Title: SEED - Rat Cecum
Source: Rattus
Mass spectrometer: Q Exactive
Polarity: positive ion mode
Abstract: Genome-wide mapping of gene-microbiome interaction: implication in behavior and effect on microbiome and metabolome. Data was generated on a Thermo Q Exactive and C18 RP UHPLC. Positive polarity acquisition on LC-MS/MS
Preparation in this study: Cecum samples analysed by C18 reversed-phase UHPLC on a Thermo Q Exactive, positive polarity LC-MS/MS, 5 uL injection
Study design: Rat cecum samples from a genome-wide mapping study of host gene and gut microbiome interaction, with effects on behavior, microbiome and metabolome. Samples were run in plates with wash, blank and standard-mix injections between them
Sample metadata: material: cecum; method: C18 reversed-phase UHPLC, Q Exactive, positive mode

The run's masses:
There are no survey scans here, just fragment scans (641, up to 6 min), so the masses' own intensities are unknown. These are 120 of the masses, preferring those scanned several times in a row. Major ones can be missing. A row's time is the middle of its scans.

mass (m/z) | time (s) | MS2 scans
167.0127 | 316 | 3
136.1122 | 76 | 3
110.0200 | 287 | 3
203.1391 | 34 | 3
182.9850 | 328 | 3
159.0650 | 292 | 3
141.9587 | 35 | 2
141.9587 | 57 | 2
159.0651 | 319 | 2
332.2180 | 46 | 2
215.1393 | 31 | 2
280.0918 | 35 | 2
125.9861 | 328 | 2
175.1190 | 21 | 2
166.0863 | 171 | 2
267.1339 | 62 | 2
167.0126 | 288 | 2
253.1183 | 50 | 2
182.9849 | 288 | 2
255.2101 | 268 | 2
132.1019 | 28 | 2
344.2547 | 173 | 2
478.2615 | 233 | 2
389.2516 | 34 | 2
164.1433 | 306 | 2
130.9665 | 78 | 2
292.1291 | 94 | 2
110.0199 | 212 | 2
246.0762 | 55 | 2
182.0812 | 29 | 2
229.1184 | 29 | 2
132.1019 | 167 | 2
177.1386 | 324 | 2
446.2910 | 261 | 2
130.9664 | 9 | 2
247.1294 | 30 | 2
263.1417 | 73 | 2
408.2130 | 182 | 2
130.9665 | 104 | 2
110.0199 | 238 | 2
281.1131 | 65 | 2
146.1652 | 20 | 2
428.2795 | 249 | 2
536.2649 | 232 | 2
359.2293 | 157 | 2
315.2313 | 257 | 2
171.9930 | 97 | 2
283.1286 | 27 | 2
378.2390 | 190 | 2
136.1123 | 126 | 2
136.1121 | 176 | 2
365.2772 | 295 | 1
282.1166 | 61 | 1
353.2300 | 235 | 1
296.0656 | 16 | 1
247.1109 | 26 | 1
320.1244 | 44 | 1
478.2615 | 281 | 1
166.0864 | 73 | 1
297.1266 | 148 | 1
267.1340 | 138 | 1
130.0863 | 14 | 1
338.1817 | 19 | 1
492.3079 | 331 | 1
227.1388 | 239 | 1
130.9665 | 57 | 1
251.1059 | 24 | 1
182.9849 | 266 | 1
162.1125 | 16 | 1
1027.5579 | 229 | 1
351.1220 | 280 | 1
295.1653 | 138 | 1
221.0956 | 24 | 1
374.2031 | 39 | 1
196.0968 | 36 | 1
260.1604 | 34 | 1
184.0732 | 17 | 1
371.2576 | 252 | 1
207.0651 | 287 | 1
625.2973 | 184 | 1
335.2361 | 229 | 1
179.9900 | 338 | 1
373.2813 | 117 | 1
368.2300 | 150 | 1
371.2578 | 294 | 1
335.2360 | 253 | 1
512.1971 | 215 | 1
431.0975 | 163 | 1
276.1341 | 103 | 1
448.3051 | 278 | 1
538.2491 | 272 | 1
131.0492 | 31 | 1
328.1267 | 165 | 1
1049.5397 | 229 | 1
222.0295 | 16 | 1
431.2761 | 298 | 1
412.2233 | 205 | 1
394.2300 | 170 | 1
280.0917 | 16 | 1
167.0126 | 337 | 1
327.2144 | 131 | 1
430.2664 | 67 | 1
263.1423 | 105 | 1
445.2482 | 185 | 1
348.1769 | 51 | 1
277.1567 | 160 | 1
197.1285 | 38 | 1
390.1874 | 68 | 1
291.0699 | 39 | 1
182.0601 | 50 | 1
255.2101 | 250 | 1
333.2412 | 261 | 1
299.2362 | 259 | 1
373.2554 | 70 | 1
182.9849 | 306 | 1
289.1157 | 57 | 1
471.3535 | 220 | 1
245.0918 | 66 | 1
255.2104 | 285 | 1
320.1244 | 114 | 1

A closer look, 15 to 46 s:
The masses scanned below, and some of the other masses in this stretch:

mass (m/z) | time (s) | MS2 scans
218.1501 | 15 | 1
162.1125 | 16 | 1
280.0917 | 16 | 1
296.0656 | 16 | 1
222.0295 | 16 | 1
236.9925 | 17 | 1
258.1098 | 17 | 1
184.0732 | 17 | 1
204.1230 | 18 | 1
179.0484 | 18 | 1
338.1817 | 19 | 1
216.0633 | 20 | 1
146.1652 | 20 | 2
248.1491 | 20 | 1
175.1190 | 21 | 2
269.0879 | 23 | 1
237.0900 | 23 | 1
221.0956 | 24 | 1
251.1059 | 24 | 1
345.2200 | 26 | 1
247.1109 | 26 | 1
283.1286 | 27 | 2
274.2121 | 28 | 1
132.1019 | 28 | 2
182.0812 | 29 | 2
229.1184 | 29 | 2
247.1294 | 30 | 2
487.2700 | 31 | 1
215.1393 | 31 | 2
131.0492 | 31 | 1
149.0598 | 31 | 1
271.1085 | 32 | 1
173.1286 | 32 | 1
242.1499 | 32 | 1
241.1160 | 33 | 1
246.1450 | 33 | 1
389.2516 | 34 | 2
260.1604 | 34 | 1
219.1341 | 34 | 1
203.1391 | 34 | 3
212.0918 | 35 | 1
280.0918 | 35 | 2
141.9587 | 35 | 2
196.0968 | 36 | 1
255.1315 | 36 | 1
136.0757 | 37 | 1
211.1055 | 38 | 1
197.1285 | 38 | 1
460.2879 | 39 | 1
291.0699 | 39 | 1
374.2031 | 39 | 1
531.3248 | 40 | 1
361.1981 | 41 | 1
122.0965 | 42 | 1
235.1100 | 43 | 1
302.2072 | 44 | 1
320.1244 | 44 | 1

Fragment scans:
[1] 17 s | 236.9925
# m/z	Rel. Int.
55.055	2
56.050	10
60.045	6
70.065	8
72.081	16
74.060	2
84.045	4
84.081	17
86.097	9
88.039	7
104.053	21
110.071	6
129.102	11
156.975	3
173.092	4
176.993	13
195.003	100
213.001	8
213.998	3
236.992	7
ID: By mass alone: 88.039 C3H6NO2+, 56.050 C3H6N+.

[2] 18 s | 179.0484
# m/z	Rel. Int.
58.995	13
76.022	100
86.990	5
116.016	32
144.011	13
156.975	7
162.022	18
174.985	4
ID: Neutral formula C5H10N2O3S ([M+H]+); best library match Cys-gly, SMILES NC(CS)C(O)=NCC(=O)O.
Peak assignments: 58.995: C2H3S+ | 76.022: C2H6NS+ | 86.990: C3H3OS+ | 116.016: C4H6NOS+ | 144.011: C5H6NO2S+ | 162.022: C5H8NO3S+

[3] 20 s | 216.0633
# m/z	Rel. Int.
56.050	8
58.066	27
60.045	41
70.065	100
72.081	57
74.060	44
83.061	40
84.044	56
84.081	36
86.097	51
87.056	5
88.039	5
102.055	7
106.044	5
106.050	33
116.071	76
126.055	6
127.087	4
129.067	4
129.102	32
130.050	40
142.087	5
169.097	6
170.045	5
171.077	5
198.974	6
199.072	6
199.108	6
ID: Tentative composition C5H15NO6P+. This spectrum alone may not be enough to confirm it. Confidence 0.57.
Ranked candidates for C5H14NO6P [M+H]+: 46% glycerol-3-phosphoethanolamine, NCCOP(=O)(O)OCC(O)CO | 54% something else
Peak assignments: 56.050: C3H6N+ | 58.066: C3H8N+ | 60.045: C2H6NO+ | 70.065: C4H8N+ | 72.081: C4H10N+ | 74.060: C3H8NO+ | 84.044: C4H6NO+ | 84.081: C5H10N+ | 86.097: C5H12N+ | 88.039: C3H6NO2+ | 102.055: C4H8NO2+ | 106.050: C3H8NO3+ | 116.071: C5H10NO2+ | 130.050: C5H8NO3+

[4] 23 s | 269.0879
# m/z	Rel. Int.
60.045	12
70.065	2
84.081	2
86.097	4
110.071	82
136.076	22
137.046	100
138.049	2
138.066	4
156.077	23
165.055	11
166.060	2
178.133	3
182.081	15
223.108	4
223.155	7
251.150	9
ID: Likely Inosine, O=c1nc[nH]c2c1ncn2C1OC(CO)C(O)C1O (C10H12N4O5, [M+H]+). Confidence 0.78.
Ranked candidates for C10H12N4O5 [M+H]+: 78% Inosine, O=c1nc[nH]c2c1ncn2C1OC(CO)C(O)C1O | 4% Allopurinol riboside, OCC1OC(n2ncc3c(O)ncnc32)C(O)C1O | 18% something else
Peak assignments: 60.045: C2H6NO+ | 110.071: C5H8N3+ | 136.076: C8H10NO+ | 137.046: C5H5N4O+ from *n1cnc2c(=O)nc[nH]c21 | 156.077: C6H10N3O2+ | 182.081: C9H12NO3+

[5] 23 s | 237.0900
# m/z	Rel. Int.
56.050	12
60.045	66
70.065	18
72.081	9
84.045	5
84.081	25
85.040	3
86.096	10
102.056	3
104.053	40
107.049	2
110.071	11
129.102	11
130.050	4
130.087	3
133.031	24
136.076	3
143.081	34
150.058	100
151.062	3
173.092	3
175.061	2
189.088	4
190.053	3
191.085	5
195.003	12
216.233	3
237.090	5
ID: Tentatively Serylmethionine, CSCCC(NC(=O)C(N)CO)C(=O)O or a related isomer (C8H16N2O4S, [M+H]+). Confidence 0.60.
Peak assignments: 56.050: C3H6N+ | 60.045: C2H6NO+ | 70.065: C4H8N+ | 72.081: C4H10N+ | 84.045: C4H6NO+ | 84.081: C5H10N+ | 86.096: C5H12N+ | 104.053: C4H10NS+ | 129.102: C6H13N2O+ | 130.050: C5H8NO3+ | 133.031: C5H9O2S+ | 143.081: C6H11N2O2+ | 150.058: C5H12NO2S+ | 191.085: C7H15N2O2S+ | 237.090: precursor

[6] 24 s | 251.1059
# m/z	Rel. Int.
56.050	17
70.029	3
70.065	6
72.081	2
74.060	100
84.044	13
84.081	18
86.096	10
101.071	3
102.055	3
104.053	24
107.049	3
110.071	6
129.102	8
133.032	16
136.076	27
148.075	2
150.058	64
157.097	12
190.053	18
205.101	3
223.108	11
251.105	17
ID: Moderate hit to Thr-Met, C(CSC)C(NC(=O)C(N)C(C)O)C(=O)O; C9H18N2O4S as [M+H]+. The formula is firmer than the structure.
Peak assignments: 56.050: C3H6N+ | 70.065: C4H8N+ | 72.081: C4H10N+ | 74.060: C3H8NO+ | 84.044: C4H6NO+ | 84.081: C5H10N+ | 86.096: C5H12N+ | 101.071: C4H9N2O+ | 102.055: C4H8NO2+ | 104.053: C4H10NS+ | 129.102: C6H13N2O+ | 133.032: C5H9O2S+ | 136.076: C8H10NO+ | 150.058: C5H12NO2S+ | 157.097: C7H13N2O2+ | 190.053: C7H12NO3S+ | 205.101: C8H17N2O2S+ | 251.105: precursor

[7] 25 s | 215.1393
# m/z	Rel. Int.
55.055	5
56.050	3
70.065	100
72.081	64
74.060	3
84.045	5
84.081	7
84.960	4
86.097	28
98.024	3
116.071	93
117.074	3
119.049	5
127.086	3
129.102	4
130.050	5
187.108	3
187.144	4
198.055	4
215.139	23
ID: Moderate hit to Valylproline, CC(C)C(N)C(=O)N1CCCC1C(=O)O; C10H18N2O3 as [M+H]+. The formula is firmer than the structure. Ambiguous: H-Pro-Val-OH (CC(C)C(NC(=O)C1CCCN1)C(=O)O) fits too.
Peak assignments: 55.055: C4H7+ | 70.065: C4H8N+ | 72.081: C4H10N+ | 74.060: C3H8NO+ | 84.045: C4H6NO+ | 84.081: C5H10N+ | 86.097: C5H12N+ | 116.071: C5H10NO2+ | 127.086: C6H11N2O+ | 129.102: C6H13N2O+ | 215.139: precursor

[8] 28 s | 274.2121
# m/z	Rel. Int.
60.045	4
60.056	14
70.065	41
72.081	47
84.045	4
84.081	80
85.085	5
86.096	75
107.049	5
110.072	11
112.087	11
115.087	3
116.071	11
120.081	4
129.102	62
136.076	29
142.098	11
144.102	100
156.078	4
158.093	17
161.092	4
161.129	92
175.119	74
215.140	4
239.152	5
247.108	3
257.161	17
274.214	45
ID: C13H28N3O3+; most likely C13H27N3O3 as [M+H]+. No structure assigned. Confidence 0.89.
Peak assignments: 70.065: C4H8N+ | 72.081: C4H10N+ | 84.045: C4H6NO+ | 84.081: C5H10N+ | 86.096: C5H12N+ | 107.049: C7H7O+ | 110.072: C5H8N3+ | 112.087: C5H10N3+ | 116.071: C5H10NO2+ | 120.081: C8H10N+ | 129.102: C6H13N2O+ | 136.076: C8H10NO+ | 142.098: C6H12N3O+ | 144.102: C7H14NO2+ | 158.093: C6H12N3O2+ | 161.129: C7H17N2O2+ | 215.140: C10H19N2O3+ | 274.214: precursor

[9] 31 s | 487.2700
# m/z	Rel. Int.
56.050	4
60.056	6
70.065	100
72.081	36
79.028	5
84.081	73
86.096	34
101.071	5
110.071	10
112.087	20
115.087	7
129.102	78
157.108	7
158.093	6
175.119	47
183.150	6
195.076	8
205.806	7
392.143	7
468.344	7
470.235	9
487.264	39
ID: By mass alone: 157.108 C6H13N4O+, 129.102 C6H13N2O+, 115.087 C5H11N2O+, 112.087 C5H10N3+, 101.071 C4H9N2O+, 86.096 C5H12N+, 84.081 C5H10N+, 72.081 C4H10N+, 70.065 C4H8N+. Commonly read as 86.096 (leucine or isoleucine immonium), 84.081 (lysine or pipecolate immonium), 70.065 (proline immonium), though other structures fit. Formula candidates: C29H35N4O3+ 0.08.

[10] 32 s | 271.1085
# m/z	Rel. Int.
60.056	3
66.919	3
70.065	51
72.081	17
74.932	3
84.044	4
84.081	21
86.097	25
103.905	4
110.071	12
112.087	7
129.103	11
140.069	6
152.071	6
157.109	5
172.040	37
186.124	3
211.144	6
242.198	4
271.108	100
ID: By mass alone: 152.071 C8H10NO2+, 110.071 C5H8N3+, 86.097 C5H12N+, 84.081 C5H10N+, 84.044 C4H6NO+, 72.081 C4H10N+, 70.065 C4H8N+. Commonly read as 110.071 (histidine immonium), 86.097 (leucine or isoleucine immonium), 84.081 (lysine or pipecolate immonium), though other structures fit.

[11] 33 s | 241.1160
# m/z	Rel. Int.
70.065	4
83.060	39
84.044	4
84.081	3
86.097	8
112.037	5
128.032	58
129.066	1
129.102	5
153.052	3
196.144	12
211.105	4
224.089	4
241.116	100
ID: C9H18N2NaO4+; most likely C9H18N2O4 as [M+Na]+. No structure assigned. Confidence 0.98.
Peak assignments: 70.065: C4H8N+ | 83.060: C4H7N2+ | 84.044: C4H6NO+ | 84.081: C5H10N+ | 86.097: C5H12N+ | 112.037: C3H7NNaO2+ | 128.032: C3H7NNaO3+ | 129.102: C6H13N2O+ | 153.052: C6H10NaO3+ | 211.105: C8H16N2NaO3+ | 224.089: C9H15NNaO4+ | 241.116: precursor

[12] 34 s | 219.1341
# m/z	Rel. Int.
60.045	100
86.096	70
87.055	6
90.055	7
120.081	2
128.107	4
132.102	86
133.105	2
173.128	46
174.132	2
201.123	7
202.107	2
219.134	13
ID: Comes out with scan 11, and together they fit one molecule, C9H18N2O4, as [M+Na]+ there and [M+H]+ here. Serylleucine, C9H18N2O4, [M+H]+, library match (level 2). SMILES CC(C)CC(NC(=O)C(N)CO)C(=O)O Stereochemistry is not determined.
Peak assignments: 60.045: C2H6NO+ | 86.096: C5H12N+ | 87.055: C3H7N2O+ | 90.055: C3H8NO2+ | 128.107: C7H14NO+ | 132.102: C6H14NO2+ | 173.128: C8H17N2O2+ | 201.123: C9H17N2O3+ | 202.107: C9H16NO4+ | 219.134: precursor

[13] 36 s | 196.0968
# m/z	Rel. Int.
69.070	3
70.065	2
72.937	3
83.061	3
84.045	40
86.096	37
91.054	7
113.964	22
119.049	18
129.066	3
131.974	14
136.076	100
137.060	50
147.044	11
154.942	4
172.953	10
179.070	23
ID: Best structure, with high confidence: Tyrosine methyl ester, COC(=O)C(N)Cc1ccc(O)cc1 (C10H13NO3, [M+H]+). Confidence 0.94.
Ranked candidates for C10H13NO3 [M+H]+: 94% Tyrosine methyl ester, COC(=O)C(N)Cc1ccc(O)cc1 | 6% something else
Peak assignments: 84.045: C4H6NO+ | 91.054: C7H7+ benzyl/tropylium | 119.049: C8H7O+ | 136.076: C8H10NO+ tyrosine immonium | 137.060: C8H9O2+ | 147.044: C9H7O2+ | 179.070: C10H11O3+

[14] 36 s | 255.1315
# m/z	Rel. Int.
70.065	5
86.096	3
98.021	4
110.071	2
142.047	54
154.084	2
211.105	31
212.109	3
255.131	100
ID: C10H20N2NaO4+; most likely C10H20N2O4 as [M+Na]+. No structure assigned. Confidence 0.99.
Ranked candidates for C10H20N2O4 [M+Na]+: 15% Thr-Ile, CCC(C)C(NC(=O)C(N)C(C)O)C(=O)O | 7% Threonylleucine, CC(C)CC(NC(=O)C(N)C(C)O)C(=O)O | 78% something else
Peak assignments: 70.065: C4H8N+ | 86.096: C5H12N+ | 98.021: C2H5NNaO2+ | 142.047: C4H9NNaO3+ | 154.084: C6H13NNaO2+ | 211.105: C8H16N2NaO3+ | 255.131: precursor

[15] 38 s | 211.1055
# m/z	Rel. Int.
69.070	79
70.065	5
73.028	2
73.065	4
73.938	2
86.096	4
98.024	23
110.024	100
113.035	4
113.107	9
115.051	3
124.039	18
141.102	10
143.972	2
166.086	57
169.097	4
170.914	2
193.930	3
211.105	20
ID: C8H16N2NaO3+; most likely C8H16N2O3 as [M+Na]+. No structure assigned. This ion alone may not settle the call. Confidence 0.91.
Peak assignments: 69.070: C5H9+ | 70.065: C4H8N+ | 73.065: C4H9O+ | 86.096: C5H12N+ | 98.024: C4H4NO2+ | 110.024: C5H4NO2+ | 113.107: C6H13N2+ | 124.039: C6H6NO2+ | 141.102: C7H13N2O+ | 211.105: precursor

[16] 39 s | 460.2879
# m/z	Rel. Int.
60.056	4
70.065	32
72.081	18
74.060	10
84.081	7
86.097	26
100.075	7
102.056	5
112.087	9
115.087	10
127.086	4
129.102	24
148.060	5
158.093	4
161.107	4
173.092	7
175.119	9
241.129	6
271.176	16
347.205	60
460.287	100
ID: C19H38N7O6+; most likely C19H37N7O6 as [M+H]+. No structure assigned. Confidence 0.92.
Ranked candidates for C19H37N7O6 [M+H]+: 8% CCC(C)C(NC(=O)C(CCCNC(=N)N)NC(=O)C(NC(=O)C(C)N)C(C)O)C(=O)O (in silico) | 7% CC(C)CC(NC(=O)C(CCCNC(=N)N)NC(=O)C(NC(=O)C(C)N)C(C)O)C(=O)O (in silico) | 85% something else
Peak assignments: 70.065: C4H8N+ | 72.081: C4H10N+ | 74.060: C3H8NO+ | 84.081: C5H10N+ | 86.097: C5H12N+ | 100.075: C5H10NO+ | 102.056: C4H8NO2+ | 112.087: C5H10N3+ | 115.087: C5H11N2O+ | 127.086: C6H11N2O+ | 129.102: C6H13N2O+ | 148.060: C5H10NO4+ | 158.093: C6H12N3O2+ | 161.107: C10H13N2+ | 173.092: C7H13N2O3+ | 175.119: C6H15N4O2+ | 241.129: C10H17N4O3+ | 271.176: C12H23N4O3+ | 460.287: precursor

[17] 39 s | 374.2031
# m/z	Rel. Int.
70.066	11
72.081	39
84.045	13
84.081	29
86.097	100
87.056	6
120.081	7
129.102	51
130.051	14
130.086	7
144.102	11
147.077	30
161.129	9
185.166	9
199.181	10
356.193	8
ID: C15H28N5O6+; most likely C15H27N5O6 as [M+H]+. No structure assigned. Confidence 0.94.
Peak assignments: 70.066: C4H8N+ | 72.081: C4H10N+ | 84.045: C4H6NO+ | 84.081: C5H10N+ | 86.097: C5H12N+ | 87.056: C3H7N2O+ | 120.081: C8H10N+ | 129.102: C6H13N2O+ | 130.051: C5H8NO3+ | 130.086: C6H12NO2+ | 144.102: C7H14NO2+ | 147.077: C5H11N2O3+ | 161.129: C7H17N2O2+ | 199.181: C11H23N2O+ | 356.193: C15H26N5O5+

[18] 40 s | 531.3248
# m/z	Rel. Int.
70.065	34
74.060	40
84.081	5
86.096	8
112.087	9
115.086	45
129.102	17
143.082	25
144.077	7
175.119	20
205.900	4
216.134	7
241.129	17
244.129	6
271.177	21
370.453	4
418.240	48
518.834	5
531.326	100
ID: C22H43N8O7+; most likely C22H42N8O7 as [M+H]+. No structure assigned. Confidence 0.91.
Ranked candidates for C22H42N8O7 [M+H]+: 8% CC(C)CC(NC(=O)C(CCCNC(=N)N)NC(=O)C(NC(=O)C(C)NC(=O)C(C)N)C(C)O)C(=O)O (in silico) | 4% CCC(C)C(NC(=O)C(CCCNC(=N)N)NC(=O)C(NC(=O)C(C)NC(=O)C(C)N)C(C)O)C(=O)O (in silico) | 88% something else
Peak assignments: 70.065: C4H8N+ | 74.060: C3H8NO+ | 84.081: C5H10N+ | 86.096: C5H12N+ | 112.087: C5H10N3+ | 115.086: C5H11N2O+ | 129.102: C6H13N2O+ | 143.082: C6H11N2O2+ | 144.077: C5H10N3O2+ | 175.119: C6H15N4O2+ | 216.134: C9H18N3O3+ | 244.129: C10H18N3O4+ | 271.177: C12H23N4O3+ | 418.240: C16H32N7O6+ | 531.326: precursor

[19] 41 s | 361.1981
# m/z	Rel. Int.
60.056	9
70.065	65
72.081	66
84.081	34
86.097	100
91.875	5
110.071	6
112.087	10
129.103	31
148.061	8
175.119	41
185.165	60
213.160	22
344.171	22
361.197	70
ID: Tentative composition C17H25N6O3+. Confidence 0.69. Class: Carboxylic acids and derivatives.
Ranked candidates for C17H24N6O3 [M+H]+: 39% N=C(N)NCCCC(N)C(=O)NC(Cc1c[nH]c2ccccc12)C(=O)O | 3% tryptophylarginine, NC(N)=NCCCC(NC(=O)C(N)Cc1c[nH]c2ccccc12)C(=O)O | 58% something else
Peak assignments: 70.065: C4H8N+ | 72.081: C4H10N+ | 84.081: C5H10N+ | 86.097: C5H12N+ | 110.071: C5H8N3+ | 112.087: C5H10N3+ | 129.103: C6H13N2O+ | 148.061: C6H6N5+ | 175.119: C6H15N4O2+ | 185.165: C10H21N2O+ | 213.160: C11H21N2O2+ | 344.171: C17H22N5O3+ | 361.197: precursor

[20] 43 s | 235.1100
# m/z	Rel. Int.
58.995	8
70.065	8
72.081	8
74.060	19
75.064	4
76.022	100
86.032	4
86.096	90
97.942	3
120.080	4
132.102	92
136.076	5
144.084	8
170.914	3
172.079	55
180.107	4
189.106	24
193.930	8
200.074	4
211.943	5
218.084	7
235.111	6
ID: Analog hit: Ser-Ile | CCC(C)C(NC(=O)C(N)CO)C(=O)O | [M+H]+ | delta +15.9772 | +S -O. (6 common, 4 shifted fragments) So [M+H]+ of C9H18N2O3S. The link is tentative.
Peak assignments: 70.065: C4H8N+ | 72.081: C4H10N+ | 74.060: C3H8NO+ | 76.022: C2H6NS+ | 86.096: C5H12N+ | 132.102: C6H14NO2+ | 136.076: C8H10NO+ | 144.084: C7H14NS+ | 189.106: C8H17N2OS+ | 218.084: C9H16NO3S+ | 235.111: precursor

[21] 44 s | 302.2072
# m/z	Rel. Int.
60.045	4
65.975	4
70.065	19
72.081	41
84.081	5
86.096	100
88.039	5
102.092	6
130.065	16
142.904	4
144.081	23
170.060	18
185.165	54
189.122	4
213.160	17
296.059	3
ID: Tentatively Ile-Val-Ala, CCC(C)C(N)C(=O)NC(C(=O)NC(C)C(=O)O)C(C)C or a related isomer (C14H27N3O4, [M+H]+). Confidence 0.50.
Ranked candidates for C14H27N3O4 [M+H]+: 24% Ile-Val-Ala, CCC(C)C(N)C(=O)NC(C(=O)NC(C)C(=O)O)C(C)C | 4% Val-Ile-Ala, CCC(C)C(NC(=O)C(N)C(C)C)C(=O)NC(C)C(=O)O | 3% Leu-Val-Ala, CC(C)CC(N)C(=O)NC(C(=O)NC(C)C(=O)O)C(C)C | 69% something else
Peak assignments: 60.045: C2H6NO+ | 70.065: C4H8N+ | 72.081: C4H10N+ | 84.081: C5H10N+ | 86.096: C5H12N+ | 88.039: C3H6NO2+ | 102.092: C5H12NO+ | 130.065: C9H8N+ | 144.081: C10H10N+ | 185.165: C10H21N2O+ | 213.160: C11H21N2O2+

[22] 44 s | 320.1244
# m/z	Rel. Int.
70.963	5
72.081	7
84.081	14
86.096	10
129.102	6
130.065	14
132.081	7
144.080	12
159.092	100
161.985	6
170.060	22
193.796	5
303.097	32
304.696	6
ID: Tentatively Tryptophyl-Aspartate, NC(Cc1c[nH]c2ccccc12)C(=O)NC(CC(=O)O)C(=O)O or a related isomer (C15H17N3O5, [M+H]+). Confidence 0.69. Class: Carboxylic acids and derivatives.
Peak assignments: 72.081: C4H10N+ | 84.081: C5H10N+ | 86.096: C5H12N+ | 129.102: C6H13N2O+ | 130.065: C9H8N+ | 132.081: C9H10N+ | 144.080: C10H10N+ | 159.092: C10H11N2+ | 170.060: C11H8NO+ | 303.097: C15H15N2O5+

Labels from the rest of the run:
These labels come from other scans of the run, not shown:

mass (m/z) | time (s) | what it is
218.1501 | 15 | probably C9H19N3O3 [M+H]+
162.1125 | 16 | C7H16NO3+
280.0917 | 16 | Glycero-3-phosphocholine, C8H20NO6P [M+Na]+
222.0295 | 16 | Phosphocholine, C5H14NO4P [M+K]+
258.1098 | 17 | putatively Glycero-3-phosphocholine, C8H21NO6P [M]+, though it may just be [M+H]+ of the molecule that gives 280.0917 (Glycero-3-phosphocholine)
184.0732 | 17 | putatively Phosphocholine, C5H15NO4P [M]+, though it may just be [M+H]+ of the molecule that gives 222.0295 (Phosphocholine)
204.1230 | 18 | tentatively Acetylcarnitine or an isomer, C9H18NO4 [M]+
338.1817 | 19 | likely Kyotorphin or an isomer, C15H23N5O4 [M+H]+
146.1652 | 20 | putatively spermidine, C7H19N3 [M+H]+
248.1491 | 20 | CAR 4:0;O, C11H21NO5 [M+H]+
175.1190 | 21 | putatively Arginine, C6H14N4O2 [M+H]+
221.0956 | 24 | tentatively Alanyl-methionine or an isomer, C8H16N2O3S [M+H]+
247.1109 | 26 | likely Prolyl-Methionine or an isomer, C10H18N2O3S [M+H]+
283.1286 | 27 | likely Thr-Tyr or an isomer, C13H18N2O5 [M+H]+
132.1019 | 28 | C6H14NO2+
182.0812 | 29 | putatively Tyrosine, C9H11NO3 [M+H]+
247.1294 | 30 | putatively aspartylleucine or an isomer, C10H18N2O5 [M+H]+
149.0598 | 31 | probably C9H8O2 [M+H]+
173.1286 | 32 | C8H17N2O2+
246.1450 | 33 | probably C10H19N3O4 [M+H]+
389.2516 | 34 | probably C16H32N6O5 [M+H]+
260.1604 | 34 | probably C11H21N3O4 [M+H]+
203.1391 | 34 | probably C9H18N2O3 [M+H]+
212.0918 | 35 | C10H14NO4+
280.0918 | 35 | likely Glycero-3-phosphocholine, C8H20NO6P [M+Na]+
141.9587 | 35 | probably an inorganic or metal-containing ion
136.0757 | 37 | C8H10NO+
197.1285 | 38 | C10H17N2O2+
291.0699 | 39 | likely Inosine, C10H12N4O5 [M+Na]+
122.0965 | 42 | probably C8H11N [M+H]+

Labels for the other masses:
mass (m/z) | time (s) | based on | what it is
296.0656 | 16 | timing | probably [M+K]+ of the molecule that gives 280.0917 (Glycero-3-phosphocholine)
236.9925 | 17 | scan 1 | unknown
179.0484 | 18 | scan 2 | putatively Cys-gly, C5H10N2O3S [M+H]+
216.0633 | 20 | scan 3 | tentatively C5H15NO6P+
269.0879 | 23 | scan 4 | likely Inosine, C10H12N4O5 [M+H]+
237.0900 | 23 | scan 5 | tentatively Serylmethionine or an isomer, C8H16N2O4S [M+H]+
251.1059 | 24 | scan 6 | tentatively Thr-Met or an isomer, C9H18N2O4S [M+H]+
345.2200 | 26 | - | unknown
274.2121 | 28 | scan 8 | probably C13H27N3O3 [M+H]+
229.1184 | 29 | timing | probably [M+H-H2O]+ of the molecule that gives 247.1294 (putatively aspartylleucine or an isomer)
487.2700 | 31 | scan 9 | unknown
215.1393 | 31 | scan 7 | tentatively Valylproline or an isomer, C10H18N2O3 [M+H]+
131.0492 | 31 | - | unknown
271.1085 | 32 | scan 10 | unknown
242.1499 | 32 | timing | probably [M+H-H2O]+ of the molecule that gives 260.1604 (C11H21N3O4)
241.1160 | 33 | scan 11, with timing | probably [M+Na]+ of the molecule that gives 219.1341 (putatively Serylleucine or an isomer)
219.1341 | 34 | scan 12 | putatively Serylleucine or an isomer, C9H18N2O4 [M+H]+
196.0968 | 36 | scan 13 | Tyrosine methyl ester, C10H13NO3 [M+H]+
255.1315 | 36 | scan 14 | probably C10H20N2O4 [M+Na]+
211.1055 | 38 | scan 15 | probably C8H16N2O3 [M+Na]+
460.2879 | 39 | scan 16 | probably C19H37N7O6 [M+H]+
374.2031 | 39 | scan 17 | probably C15H27N5O6 [M+H]+
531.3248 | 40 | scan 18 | probably C22H42N8O7 [M+H]+
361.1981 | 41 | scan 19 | tentatively C17H25N6O3+
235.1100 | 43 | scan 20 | probably C9H18N2O3S [M+H]+
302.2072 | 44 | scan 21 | tentatively Ile-Val-Ala or an isomer, C14H27N3O4 [M+H]+
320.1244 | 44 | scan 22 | tentatively Tryptophyl-Aspartate or an isomer, C15H17N3O5 [M+H]+

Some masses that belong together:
- At 16 s, 2 masses probably come from one molecule, Glycero-3-phosphocholine (C8H20NO6P): 280.0917 [M+Na]+ and 296.0656 [M+K]+.
- At 30 s, 2 masses probably come from one molecule, putatively aspartylleucine or an isomer (C10H18N2O5): 247.1294 [M+H]+ and 229.1184 [M+H-H2O]+.
- At 34 s, 2 masses probably come from one molecule, C11H21N3O4: 260.1604 [M+H]+ and 242.1499 [M+H-H2O]+.
- At 34 s, 2 masses probably come from one molecule, putatively Serylleucine or an isomer (C9H18N2O4): 219.1341 [M+H]+ and 241.1160 [M+Na]+.